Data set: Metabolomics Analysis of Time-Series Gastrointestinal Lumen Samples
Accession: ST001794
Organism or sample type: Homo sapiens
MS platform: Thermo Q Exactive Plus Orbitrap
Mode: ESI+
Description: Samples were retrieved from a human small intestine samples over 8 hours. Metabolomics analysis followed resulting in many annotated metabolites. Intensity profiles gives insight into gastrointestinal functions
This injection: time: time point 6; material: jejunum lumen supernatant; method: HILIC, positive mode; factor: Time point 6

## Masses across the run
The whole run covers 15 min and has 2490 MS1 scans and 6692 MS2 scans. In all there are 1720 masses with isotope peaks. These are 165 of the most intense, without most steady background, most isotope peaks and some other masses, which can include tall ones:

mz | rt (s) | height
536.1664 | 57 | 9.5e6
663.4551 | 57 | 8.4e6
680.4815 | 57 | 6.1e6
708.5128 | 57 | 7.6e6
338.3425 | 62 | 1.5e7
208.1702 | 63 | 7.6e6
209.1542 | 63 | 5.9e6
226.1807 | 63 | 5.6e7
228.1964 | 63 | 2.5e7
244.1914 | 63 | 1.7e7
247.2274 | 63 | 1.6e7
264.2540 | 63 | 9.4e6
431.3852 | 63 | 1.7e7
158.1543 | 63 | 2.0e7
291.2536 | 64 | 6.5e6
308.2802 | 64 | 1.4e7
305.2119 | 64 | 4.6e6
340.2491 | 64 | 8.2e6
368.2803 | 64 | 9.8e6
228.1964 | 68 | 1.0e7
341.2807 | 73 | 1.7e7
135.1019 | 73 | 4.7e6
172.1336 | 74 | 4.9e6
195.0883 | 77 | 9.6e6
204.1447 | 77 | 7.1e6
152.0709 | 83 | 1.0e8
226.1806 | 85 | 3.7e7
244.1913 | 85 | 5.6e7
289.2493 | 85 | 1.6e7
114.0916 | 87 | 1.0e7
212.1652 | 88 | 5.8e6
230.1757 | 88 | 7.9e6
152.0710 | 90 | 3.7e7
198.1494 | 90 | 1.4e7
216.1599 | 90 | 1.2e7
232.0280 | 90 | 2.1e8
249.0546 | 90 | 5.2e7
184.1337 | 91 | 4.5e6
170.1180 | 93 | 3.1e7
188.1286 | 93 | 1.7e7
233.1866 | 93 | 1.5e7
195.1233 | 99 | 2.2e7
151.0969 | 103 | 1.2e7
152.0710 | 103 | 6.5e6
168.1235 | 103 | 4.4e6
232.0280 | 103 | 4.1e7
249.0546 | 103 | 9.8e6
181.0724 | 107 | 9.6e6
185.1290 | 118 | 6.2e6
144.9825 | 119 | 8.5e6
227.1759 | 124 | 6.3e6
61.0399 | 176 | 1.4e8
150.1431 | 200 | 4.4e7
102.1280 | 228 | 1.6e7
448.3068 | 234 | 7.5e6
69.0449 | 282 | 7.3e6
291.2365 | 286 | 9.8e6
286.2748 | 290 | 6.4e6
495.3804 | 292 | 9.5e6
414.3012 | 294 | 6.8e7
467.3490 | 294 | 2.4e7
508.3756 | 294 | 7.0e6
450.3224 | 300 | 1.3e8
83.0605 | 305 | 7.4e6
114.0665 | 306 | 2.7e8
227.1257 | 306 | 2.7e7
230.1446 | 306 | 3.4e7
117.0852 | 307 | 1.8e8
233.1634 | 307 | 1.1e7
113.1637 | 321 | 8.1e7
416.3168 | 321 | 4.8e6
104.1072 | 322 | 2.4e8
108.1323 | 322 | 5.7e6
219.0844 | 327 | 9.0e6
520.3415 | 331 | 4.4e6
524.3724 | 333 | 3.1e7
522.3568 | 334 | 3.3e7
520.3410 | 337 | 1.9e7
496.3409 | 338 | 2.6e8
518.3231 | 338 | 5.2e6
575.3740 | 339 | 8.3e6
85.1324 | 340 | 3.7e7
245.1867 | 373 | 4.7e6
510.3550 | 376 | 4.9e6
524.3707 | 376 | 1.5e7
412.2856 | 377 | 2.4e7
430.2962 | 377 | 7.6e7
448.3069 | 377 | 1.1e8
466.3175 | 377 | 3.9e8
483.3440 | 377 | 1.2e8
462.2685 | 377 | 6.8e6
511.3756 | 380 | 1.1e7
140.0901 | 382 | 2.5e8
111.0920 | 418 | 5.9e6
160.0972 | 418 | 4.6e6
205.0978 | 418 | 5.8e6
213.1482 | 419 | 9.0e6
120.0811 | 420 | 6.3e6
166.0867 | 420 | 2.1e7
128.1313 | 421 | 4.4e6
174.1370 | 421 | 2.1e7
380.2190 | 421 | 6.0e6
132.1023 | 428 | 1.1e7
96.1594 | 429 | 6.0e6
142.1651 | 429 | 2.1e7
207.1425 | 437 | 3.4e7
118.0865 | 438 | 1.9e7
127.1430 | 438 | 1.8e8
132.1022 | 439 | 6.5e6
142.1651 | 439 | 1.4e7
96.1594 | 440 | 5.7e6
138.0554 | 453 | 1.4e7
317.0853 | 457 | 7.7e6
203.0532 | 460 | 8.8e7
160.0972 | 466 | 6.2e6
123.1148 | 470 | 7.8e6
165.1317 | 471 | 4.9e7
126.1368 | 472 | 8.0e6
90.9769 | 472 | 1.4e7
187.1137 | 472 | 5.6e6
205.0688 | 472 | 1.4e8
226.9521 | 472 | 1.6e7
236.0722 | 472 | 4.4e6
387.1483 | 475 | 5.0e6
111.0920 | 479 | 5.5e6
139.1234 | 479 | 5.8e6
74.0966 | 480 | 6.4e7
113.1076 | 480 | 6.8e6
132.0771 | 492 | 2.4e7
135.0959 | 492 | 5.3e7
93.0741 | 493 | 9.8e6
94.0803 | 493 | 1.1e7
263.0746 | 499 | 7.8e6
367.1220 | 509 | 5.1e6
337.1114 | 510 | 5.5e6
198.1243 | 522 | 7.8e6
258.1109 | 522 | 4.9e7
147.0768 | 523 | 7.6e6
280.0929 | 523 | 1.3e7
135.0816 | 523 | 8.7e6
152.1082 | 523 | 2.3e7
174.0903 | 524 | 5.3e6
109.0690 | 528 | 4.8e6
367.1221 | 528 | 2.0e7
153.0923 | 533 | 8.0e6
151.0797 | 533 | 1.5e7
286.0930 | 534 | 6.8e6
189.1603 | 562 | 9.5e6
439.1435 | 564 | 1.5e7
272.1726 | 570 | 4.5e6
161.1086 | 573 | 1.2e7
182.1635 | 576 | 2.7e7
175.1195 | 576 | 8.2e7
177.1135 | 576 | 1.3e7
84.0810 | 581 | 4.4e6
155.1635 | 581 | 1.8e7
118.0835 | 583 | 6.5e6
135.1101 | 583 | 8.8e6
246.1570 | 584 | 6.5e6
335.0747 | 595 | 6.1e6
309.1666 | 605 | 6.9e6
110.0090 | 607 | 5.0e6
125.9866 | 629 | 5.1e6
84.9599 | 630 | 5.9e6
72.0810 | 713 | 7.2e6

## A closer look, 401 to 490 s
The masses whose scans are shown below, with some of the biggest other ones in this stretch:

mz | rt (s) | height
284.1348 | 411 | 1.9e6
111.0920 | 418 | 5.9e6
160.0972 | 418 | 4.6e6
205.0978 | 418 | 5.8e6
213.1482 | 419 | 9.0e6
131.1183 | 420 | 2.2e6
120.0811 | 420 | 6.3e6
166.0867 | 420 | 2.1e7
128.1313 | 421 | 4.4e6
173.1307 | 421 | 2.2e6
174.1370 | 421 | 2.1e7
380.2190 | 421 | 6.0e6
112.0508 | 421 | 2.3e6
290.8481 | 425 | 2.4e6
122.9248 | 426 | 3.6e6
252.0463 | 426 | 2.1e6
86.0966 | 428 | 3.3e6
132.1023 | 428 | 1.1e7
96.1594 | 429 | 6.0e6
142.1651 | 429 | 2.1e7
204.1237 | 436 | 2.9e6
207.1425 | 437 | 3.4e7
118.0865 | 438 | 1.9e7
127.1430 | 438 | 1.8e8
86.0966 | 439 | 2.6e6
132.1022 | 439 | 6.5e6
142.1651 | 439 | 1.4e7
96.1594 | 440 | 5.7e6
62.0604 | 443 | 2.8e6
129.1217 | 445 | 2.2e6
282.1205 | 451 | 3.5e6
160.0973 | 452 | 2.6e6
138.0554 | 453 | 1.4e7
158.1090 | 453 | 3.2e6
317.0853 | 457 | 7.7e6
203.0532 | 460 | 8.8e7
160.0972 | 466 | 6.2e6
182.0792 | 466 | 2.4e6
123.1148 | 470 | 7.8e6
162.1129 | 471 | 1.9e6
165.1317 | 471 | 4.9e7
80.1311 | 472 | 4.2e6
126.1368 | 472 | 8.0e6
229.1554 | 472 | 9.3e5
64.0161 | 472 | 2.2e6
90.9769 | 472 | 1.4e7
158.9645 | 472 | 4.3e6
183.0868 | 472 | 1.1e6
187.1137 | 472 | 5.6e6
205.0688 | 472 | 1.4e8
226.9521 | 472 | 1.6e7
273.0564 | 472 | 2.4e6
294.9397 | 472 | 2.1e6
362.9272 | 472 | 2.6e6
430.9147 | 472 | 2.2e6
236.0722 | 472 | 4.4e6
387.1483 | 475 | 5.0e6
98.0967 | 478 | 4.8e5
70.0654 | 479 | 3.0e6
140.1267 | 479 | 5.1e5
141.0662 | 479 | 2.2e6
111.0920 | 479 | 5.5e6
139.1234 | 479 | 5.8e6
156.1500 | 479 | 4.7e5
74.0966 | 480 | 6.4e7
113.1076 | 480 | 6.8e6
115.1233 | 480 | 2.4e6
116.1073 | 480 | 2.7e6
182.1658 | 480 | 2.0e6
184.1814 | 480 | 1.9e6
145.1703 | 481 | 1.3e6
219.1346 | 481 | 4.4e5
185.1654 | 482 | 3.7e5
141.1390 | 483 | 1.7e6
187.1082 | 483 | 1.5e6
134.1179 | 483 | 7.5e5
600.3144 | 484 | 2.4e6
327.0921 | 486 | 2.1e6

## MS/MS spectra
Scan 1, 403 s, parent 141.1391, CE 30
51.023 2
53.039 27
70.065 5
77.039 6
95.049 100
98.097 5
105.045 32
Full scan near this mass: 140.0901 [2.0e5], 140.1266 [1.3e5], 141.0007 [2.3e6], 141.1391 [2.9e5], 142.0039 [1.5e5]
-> C8H17N2+; most likely C8H16N2 as [M+H]+. No structure assigned. Some main peaks are unassigned, so the spectrum may be mixed. The spectrum may be mixed.

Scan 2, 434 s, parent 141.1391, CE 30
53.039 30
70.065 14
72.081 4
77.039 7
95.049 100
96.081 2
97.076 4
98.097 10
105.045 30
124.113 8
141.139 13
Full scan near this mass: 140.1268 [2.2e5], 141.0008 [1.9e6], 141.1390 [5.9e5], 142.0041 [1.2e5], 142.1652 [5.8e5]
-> C8H17N2+; most likely C8H16N2 as [M+H]+. No structure assigned. Some main peaks are unassigned, so the spectrum may be mixed. The spectrum may be mixed.

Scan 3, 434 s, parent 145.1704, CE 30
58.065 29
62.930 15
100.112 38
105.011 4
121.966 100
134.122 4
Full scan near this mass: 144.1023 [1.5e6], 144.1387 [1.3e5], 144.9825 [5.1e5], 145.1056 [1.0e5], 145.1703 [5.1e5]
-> C8H21N2+; most likely C8H20N2 as [M+H]+. No structure assigned. The spectrum may be mixed.

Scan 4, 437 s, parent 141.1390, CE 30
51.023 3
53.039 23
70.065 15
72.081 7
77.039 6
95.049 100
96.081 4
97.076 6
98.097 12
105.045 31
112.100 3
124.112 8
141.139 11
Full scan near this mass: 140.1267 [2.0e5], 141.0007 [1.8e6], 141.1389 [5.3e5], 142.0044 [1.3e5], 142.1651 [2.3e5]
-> C8H17N2+; most likely C8H16N2 as [M+H]+. No structure assigned. Some main peaks are unassigned, so the spectrum may be mixed. The spectrum may be mixed.

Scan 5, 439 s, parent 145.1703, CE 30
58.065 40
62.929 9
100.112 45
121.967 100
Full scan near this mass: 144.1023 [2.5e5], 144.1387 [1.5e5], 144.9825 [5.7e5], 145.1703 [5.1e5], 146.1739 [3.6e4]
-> Best ion formula, uncertain: C8H21N2+. Some main peaks are unassigned, so the spectrum may be mixed. The spectrum may be mixed.

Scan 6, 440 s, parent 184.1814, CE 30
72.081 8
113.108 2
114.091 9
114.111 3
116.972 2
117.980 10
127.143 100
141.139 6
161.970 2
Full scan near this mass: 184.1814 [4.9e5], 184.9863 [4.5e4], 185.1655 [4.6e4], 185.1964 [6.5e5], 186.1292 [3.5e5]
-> Ion formula C10H22N3+; adduct and structure open. A better scan would help confirm this. Some main peaks are unassigned, so the spectrum may be mixed.

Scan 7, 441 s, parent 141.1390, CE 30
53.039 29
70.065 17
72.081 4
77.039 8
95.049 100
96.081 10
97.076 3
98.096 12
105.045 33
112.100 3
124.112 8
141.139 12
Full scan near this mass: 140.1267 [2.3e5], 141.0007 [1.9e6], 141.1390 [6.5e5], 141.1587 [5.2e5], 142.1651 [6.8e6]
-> C8H17N2+; most likely C8H16N2 as [M+H]+. No structure assigned. Some main peaks are unassigned, so the spectrum may be mixed. The spectrum may be mixed.

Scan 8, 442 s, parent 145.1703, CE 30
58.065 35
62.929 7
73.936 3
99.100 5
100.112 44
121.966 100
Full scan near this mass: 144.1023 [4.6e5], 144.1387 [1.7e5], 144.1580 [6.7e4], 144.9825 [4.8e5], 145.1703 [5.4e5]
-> C8H21N2+; most likely C8H20N2 as [M+H]+. No structure assigned. Some main peaks are unassigned, so the spectrum may be mixed.

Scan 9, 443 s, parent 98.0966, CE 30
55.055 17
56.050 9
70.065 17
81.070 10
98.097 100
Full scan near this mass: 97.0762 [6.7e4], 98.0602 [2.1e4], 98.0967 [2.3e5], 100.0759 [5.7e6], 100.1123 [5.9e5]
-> Ion formula C6H12N+; adduct and structure open. Confidence 1.00.
Annotated peaks: 55.055 C4H7+ (loss of C2H5N); 56.050 C3H6N+ (loss of C3H6); 70.065 C4H8N+ (loss of C2H4); 81.070 C6H9+ (loss of NH3); 98.097 precursor

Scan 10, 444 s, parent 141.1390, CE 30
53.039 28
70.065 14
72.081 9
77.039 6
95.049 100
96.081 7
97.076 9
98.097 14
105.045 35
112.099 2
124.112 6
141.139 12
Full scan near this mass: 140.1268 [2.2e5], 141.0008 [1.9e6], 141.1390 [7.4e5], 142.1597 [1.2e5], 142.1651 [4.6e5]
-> C8H17N2+; most likely C8H16N2 as [M+H]+. No structure assigned. Some main peaks are unassigned, so the spectrum may be mixed. The spectrum may be mixed.

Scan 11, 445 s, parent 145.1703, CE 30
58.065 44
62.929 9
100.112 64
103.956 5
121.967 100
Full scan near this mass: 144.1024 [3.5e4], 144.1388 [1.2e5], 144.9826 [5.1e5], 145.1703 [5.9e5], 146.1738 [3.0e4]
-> Best ion formula, uncertain: C8H21N2+. Confidence 0.71.
Possible structures for C8H20N2 [M+H]+ (probability): 1-N,1-N,3-N,3-N-tetramethylbutane-1,3-diamine, CC(CCN(C)C)N(C)C, p=0.10; N',N'-dimethylhexane-1,6-diamine, CN(C)CCCCCCN, p=0.07; N,N'-diethylbutane-1,4-diamine, CCNCCCCNCC, p=0.04; something else, p=0.79
Annotated peaks: 58.065 C3H8N+ (loss of C5H13N); 100.112 C6H14N+ (loss of C2H7N)

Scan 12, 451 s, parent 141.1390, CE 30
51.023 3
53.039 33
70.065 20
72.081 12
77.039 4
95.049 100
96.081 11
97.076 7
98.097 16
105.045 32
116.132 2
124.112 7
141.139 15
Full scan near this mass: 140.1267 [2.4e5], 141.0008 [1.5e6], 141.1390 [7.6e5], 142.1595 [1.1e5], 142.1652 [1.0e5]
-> C8H17N2+; most likely C8H16N2 as [M+H]+. No structure assigned. Some main peaks are unassigned, so the spectrum may be mixed. The spectrum may be mixed.

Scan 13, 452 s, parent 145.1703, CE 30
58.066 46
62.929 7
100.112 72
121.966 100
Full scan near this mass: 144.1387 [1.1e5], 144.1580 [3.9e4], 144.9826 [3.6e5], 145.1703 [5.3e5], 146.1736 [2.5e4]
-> Best ion formula, uncertain: C8H21N2+. Confidence 0.71.
Possible structures for C8H20N2 [M+H]+ (probability): 1-N,1-N,3-N,3-N-tetramethylbutane-1,3-diamine, CC(CCN(C)C)N(C)C, p=0.10; N',N'-dimethylhexane-1,6-diamine, CN(C)CCCCCCN, p=0.07; N,N'-diethylbutane-1,4-diamine, CCNCCCCNCC, p=0.04; something else, p=0.79
Annotated peaks: 58.066 C3H8N+ (loss of C5H13N); 100.112 C6H14N+ (loss of C2H7N)

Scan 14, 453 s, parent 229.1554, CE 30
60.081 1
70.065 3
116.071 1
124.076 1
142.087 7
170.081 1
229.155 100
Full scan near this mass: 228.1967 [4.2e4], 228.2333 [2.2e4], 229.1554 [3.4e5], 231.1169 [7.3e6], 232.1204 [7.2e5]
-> Tentatively Tmap, CC(C(=O)N1CCCC1C(=O)[O-])[N+](C)(C)C (C11H21N2O3, [M]+). Confidence 0.70.
Possible structures for C11H20N2O3 [M]+ (probability): Tmap, CC(C(=O)N1CCCC1C(=O)[O-])[N+](C)(C)C, p=0.70; something else, p=0.30
Annotated peaks: 60.081 C3H10N+ (loss of C8H11NO3); 70.065 C4H8N+ (loss of C7H13NO3); 116.071 C5H10NO2+ (loss of C6H11NO); 124.076 C7H10NO+ (loss of C4H11NO2); 142.087 C7H12NO2+ (loss of C4H9NO); 170.081 C8H12NO3+ (loss of C3H9N); 229.155 precursor

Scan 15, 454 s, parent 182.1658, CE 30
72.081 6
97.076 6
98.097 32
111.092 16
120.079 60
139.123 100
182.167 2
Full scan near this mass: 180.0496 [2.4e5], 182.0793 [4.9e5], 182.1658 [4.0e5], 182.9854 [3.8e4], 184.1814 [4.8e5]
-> C10H20N3+; most likely C10H19N3 as [M+H]+. No structure assigned. Confidence 0.78. The spectrum may be mixed.
Annotated peaks: 72.081 C4H10N+ (loss of C6H10N2); 97.076 C5H9N2+ (loss of C5H11N); 98.097 C6H12N+ (loss of C4H8N2); 111.092 C6H11N2+ (loss of C4H9N); 139.123 C8H15N2+ (loss of C2H5N); 182.167 precursor

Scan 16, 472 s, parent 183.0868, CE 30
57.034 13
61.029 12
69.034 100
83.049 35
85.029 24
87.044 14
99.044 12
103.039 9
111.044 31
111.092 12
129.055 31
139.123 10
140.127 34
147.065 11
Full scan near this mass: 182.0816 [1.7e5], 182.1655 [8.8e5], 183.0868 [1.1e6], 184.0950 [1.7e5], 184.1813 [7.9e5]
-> C6H15O6+; most likely C6H14O6 as [M+H]+. No structure assigned. Confidence 0.96.
Possible structures for C6H14O6 [M+H]+ (probability): Mannitol, OCC(O)C(O)C(O)C(O)CO, p=0.44; something else, p=0.56
Annotated peaks: 57.034 C3H5O+; 61.029 C2H5O2+ (loss of C4H10O4); 69.034 C4H5O+; 83.049 C5H7O+; 85.029 C4H5O2+; 87.044 C4H7O2+; 99.044 C5H7O2+; 103.039 C4H7O3+; 111.044 C6H7O2+; 129.055 C6H9O3+ (loss of 3 H2O); 147.065 C6H11O4+ (loss of 2 H2O)

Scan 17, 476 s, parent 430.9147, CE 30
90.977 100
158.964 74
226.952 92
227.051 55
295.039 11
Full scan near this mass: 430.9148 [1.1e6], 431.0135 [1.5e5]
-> Likely salt cluster ion. Confidence 0.84.

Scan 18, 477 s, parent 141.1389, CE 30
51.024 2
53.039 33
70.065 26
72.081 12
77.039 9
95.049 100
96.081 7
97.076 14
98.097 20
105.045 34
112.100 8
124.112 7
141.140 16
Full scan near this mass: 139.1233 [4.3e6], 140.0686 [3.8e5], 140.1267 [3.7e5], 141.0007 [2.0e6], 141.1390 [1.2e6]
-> C8H17N2+; most likely C8H16N2 as [M+H]+. No structure assigned. The spectrum may be mixed.

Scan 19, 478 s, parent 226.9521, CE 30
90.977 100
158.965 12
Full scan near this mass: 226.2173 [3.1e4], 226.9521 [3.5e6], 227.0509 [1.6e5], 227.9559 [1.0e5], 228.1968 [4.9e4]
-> Likely salt cluster ion. Confidence 0.97.

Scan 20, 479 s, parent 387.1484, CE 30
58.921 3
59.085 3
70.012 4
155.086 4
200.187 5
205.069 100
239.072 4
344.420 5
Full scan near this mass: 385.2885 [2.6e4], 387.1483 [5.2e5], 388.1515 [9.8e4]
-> Formula candidates: C18H27O7S+ 0.11.

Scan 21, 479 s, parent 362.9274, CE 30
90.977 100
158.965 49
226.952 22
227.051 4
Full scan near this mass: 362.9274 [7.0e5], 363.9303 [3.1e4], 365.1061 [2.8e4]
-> Likely salt cluster ion. Confidence 0.80.

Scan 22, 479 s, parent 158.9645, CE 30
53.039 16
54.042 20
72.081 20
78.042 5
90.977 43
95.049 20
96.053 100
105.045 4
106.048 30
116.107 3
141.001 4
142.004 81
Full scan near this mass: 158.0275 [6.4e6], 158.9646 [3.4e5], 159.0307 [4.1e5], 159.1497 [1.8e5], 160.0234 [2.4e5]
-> Not annotated. The spectrum may be mixed.

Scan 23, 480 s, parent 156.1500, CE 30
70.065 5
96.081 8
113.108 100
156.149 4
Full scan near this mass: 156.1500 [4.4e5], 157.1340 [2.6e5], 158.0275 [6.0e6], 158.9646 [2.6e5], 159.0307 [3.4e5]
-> C8H18N3+; most likely C8H17N3 as [M+H]+. No structure assigned. Confidence 0.88.
Possible structures for C8H17N3 [M+H]+ (probability): 1-[2-(aziridin-1-yl)ethyl]piperazine, C1CN(CCN2CC2)CCN1, p=0.10; something else, p=0.90
Annotated peaks: 70.065 C4H8N+ (loss of C4H10N2); 96.081 C6H10N+ (loss of C2H8N2); 113.108 C6H13N2+ (loss of C2H5N); 156.149 precursor

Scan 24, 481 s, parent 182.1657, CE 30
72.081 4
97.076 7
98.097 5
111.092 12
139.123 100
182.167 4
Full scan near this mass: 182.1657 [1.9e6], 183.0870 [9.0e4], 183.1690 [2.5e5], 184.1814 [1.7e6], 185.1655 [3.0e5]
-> C10H20N3+; most likely C10H19N3 as [M+H]+. No structure assigned. Confidence 0.82.
Annotated peaks: 72.081 C4H10N+ (loss of C6H10N2); 97.076 C5H9N2+ (loss of C5H11N); 98.097 C6H12N+ (loss of C4H8N2); 111.092 C6H11N2+ (loss of C4H9N); 139.123 C8H15N2+ (loss of C2H5N); 182.167 precursor

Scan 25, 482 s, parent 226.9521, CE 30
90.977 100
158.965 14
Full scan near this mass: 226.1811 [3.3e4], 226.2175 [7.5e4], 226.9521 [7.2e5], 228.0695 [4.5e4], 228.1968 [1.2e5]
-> Likely salt cluster ion. Confidence 0.97.

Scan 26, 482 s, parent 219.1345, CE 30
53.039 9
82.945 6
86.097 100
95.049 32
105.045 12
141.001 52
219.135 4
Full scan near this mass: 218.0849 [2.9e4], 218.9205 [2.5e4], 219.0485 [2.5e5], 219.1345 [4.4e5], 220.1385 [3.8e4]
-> C9H19N2O4+; most likely C9H18N2O4 as [M+H]+. No structure assigned. Confidence 1.00. Class: Carboxylic acids and derivatives.
Possible structures for C9H18N2O4 [M+H]+ (probability): Leu-Ser, CC(C)CC(N)C(=O)NC(CO)C(=O)O, p=0.12; something else, p=0.88
Annotated peaks: 53.039 C4H5+ (loss of C5H14N2O4); 86.097 C5H12N+ (loss of C4H7NO4); 95.049 C6H7O+; 105.045 C6H5N2+; 219.135 precursor

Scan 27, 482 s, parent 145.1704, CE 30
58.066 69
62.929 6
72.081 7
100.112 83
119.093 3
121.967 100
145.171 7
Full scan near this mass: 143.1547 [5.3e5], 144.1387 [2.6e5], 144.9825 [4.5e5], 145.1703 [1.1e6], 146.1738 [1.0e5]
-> C8H21N2+; most likely C8H20N2 as [M+H]+. No structure assigned. Confidence 0.99. Class: Organonitrogen compounds.
Possible structures for C8H20N2 [M+H]+ (probability): 1-N,1-N,3-N,3-N-tetramethylbutane-1,3-diamine, CC(CCN(C)C)N(C)C, p=0.12; 1-N,3-N-diethylbutane-1,3-diamine, CCNCCC(C)NCC, p=0.03; something else, p=0.85
Annotated peaks: 58.066 C3H8N+ (loss of C5H13N); 72.081 C4H10N+ (loss of C4H11N); 100.112 C6H14N+ (loss of C2H7N); 145.171 precursor

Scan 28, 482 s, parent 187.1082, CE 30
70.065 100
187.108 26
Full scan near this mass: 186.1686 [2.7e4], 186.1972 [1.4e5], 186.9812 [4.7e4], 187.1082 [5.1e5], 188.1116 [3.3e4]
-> C8H15N2O3+; most likely C8H14N2O3 as [M+H]+. No structure assigned. Confidence 0.96.
Possible structures for C8H14N2O3 [M+H]+ (probability): H-pro-ala-oh, CC(NC(=O)C1CCCN1)C(=O)O, p=0.38; Alanyl-proline, CC(N)C(=O)N1CCCC1C(=O)O, p=0.04; something else, p=0.58
Annotated peaks: 70.065 C4H8N+ (loss of C4H7NO3); 187.108 precursor

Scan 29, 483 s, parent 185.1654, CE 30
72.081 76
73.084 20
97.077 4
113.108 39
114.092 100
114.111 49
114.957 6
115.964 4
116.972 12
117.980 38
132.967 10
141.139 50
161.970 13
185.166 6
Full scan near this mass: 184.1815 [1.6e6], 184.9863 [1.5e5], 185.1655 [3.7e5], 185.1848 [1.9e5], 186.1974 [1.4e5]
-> Ion formula C10H21N2O+; adduct and structure open. Confidence 0.98.
Annotated peaks: 72.081 C4H10N+ (loss of C6H11NO); 97.077 C5H9N2+ (loss of C5H12O); 113.108 C6H13N2+ (loss of C4H8O); 114.092 C6H12NO+ (loss of C4H9N); 141.139 C8H17N2+ (loss of C2H4O); 185.166 precursor

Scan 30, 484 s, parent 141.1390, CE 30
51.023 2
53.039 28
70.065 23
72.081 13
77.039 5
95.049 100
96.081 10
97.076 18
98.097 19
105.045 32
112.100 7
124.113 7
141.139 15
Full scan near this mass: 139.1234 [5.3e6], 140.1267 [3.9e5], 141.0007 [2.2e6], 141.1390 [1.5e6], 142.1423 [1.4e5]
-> C8H17N2+; most likely C8H16N2 as [M+H]+. No structure assigned. Some main peaks are unassigned, so the spectrum may be mixed. The spectrum may be mixed.

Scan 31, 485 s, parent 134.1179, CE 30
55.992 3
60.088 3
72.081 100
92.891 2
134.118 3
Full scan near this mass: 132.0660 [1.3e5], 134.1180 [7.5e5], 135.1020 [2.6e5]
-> C6H16NO2+; most likely C6H15NO2 as [M+H]+. No structure assigned. Confidence 0.89.
Possible structures for C6H15NO2 [M+H]+ (probability): 2-(2-(Dimethylamino)ethoxy)ethanol, CN(C)CCOCCO, p=0.24; 2-(3-amino-2-methylpropoxy)ethanol, CC(CN)COCCO, p=0.03; something else, p=0.73
Annotated peaks: 72.081 C4H10N+ (loss of C2H6O2); 134.118 precursor

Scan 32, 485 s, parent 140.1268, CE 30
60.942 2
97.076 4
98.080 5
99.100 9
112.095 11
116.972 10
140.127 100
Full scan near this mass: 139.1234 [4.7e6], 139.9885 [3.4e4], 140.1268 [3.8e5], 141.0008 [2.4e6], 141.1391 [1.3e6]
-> Losses from the precursor: C2H4 to 112.095, C3H6 to 98.080.

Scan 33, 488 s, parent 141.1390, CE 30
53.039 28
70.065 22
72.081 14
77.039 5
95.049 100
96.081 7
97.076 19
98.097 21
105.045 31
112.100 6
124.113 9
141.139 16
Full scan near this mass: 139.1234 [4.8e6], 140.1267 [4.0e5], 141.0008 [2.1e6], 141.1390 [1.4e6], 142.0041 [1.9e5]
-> C8H17N2+; most likely C8H16N2 as [M+H]+. No structure assigned. Some main peaks are unassigned, so the spectrum may be mixed. The spectrum may be mixed.

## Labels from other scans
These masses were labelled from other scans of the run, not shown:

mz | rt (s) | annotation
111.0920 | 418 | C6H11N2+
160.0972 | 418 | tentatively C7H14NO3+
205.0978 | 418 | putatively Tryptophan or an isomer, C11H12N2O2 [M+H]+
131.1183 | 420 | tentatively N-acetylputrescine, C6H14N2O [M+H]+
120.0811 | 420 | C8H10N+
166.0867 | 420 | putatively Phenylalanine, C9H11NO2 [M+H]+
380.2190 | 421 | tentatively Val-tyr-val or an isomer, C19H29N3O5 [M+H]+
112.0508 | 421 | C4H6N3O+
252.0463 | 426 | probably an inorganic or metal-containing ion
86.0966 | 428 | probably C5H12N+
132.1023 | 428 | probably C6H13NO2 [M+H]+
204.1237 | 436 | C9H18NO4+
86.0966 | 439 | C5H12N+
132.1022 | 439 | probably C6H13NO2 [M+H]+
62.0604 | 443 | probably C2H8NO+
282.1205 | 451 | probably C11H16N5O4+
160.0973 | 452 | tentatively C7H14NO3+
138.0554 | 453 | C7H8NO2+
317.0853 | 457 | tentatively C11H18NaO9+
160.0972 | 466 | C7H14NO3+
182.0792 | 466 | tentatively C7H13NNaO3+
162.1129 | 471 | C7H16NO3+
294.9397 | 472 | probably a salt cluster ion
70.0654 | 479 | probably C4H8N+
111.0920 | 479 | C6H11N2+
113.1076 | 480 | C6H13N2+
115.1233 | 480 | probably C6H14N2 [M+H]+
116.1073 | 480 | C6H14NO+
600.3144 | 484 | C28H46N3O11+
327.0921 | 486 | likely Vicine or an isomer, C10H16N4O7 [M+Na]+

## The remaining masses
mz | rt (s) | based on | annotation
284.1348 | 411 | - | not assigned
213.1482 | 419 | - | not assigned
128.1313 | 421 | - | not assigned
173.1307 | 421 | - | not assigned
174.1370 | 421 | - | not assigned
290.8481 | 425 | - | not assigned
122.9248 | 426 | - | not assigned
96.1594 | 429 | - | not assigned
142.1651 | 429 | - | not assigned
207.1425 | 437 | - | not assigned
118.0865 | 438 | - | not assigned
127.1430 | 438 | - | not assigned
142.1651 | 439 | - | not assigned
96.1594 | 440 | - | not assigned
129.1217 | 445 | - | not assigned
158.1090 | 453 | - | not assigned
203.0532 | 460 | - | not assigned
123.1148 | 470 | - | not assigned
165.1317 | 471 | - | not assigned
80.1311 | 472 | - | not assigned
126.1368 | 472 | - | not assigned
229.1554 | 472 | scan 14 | tentatively Tmap, C11H21N2O3 [M]+
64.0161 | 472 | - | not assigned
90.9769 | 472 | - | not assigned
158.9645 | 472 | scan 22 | not assigned
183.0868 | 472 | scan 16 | probably C6H14O6 [M+H]+
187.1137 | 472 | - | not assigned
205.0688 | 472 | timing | probably [M+Na]+ of the molecule that gives 183.0868 (C6H14O6)
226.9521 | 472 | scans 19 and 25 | probably a salt cluster ion
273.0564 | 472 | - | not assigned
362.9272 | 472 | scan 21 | probably a salt cluster ion
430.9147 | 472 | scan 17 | probably a salt cluster ion
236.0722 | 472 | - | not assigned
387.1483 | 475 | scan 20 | not assigned
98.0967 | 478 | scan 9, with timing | probably [M+H-NH3]+ of the molecule that gives 115.1233 (C6H14N2)
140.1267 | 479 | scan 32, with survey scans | probably an isotope peak of 139.1234
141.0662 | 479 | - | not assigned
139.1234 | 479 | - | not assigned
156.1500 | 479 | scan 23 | probably C8H17N3 [M+H]+
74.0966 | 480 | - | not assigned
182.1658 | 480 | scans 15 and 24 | probably C10H19N3 [M+H]+ (the spectrum may be mixed)
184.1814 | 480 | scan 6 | probably C10H22N3+ (the spectrum may be mixed)
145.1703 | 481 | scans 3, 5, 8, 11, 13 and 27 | probably C8H20N2 [M+H]+ (the spectrum may be mixed)
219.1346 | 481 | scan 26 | probably C9H18N2O4 [M+H]+
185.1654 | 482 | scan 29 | C10H21N2O+
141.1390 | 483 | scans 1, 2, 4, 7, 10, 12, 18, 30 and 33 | probably C8H16N2 [M+H]+ (the spectrum may be mixed)
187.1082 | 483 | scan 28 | probably C8H14N2O3 [M+H]+
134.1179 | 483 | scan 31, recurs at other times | probably C6H15NO2 [M+H]+ (perhaps background, or a peak's tail)

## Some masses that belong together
- At 472 s, 2 masses probably come from one molecule, C6H14O6: 183.0868 [M+H]+ and 205.0688 [M+Na]+.
- At 480 s, 2 masses probably come from one molecule, C6H14N2: 115.1233 [M+H]+ and 98.0967 [M+H-NH3]+.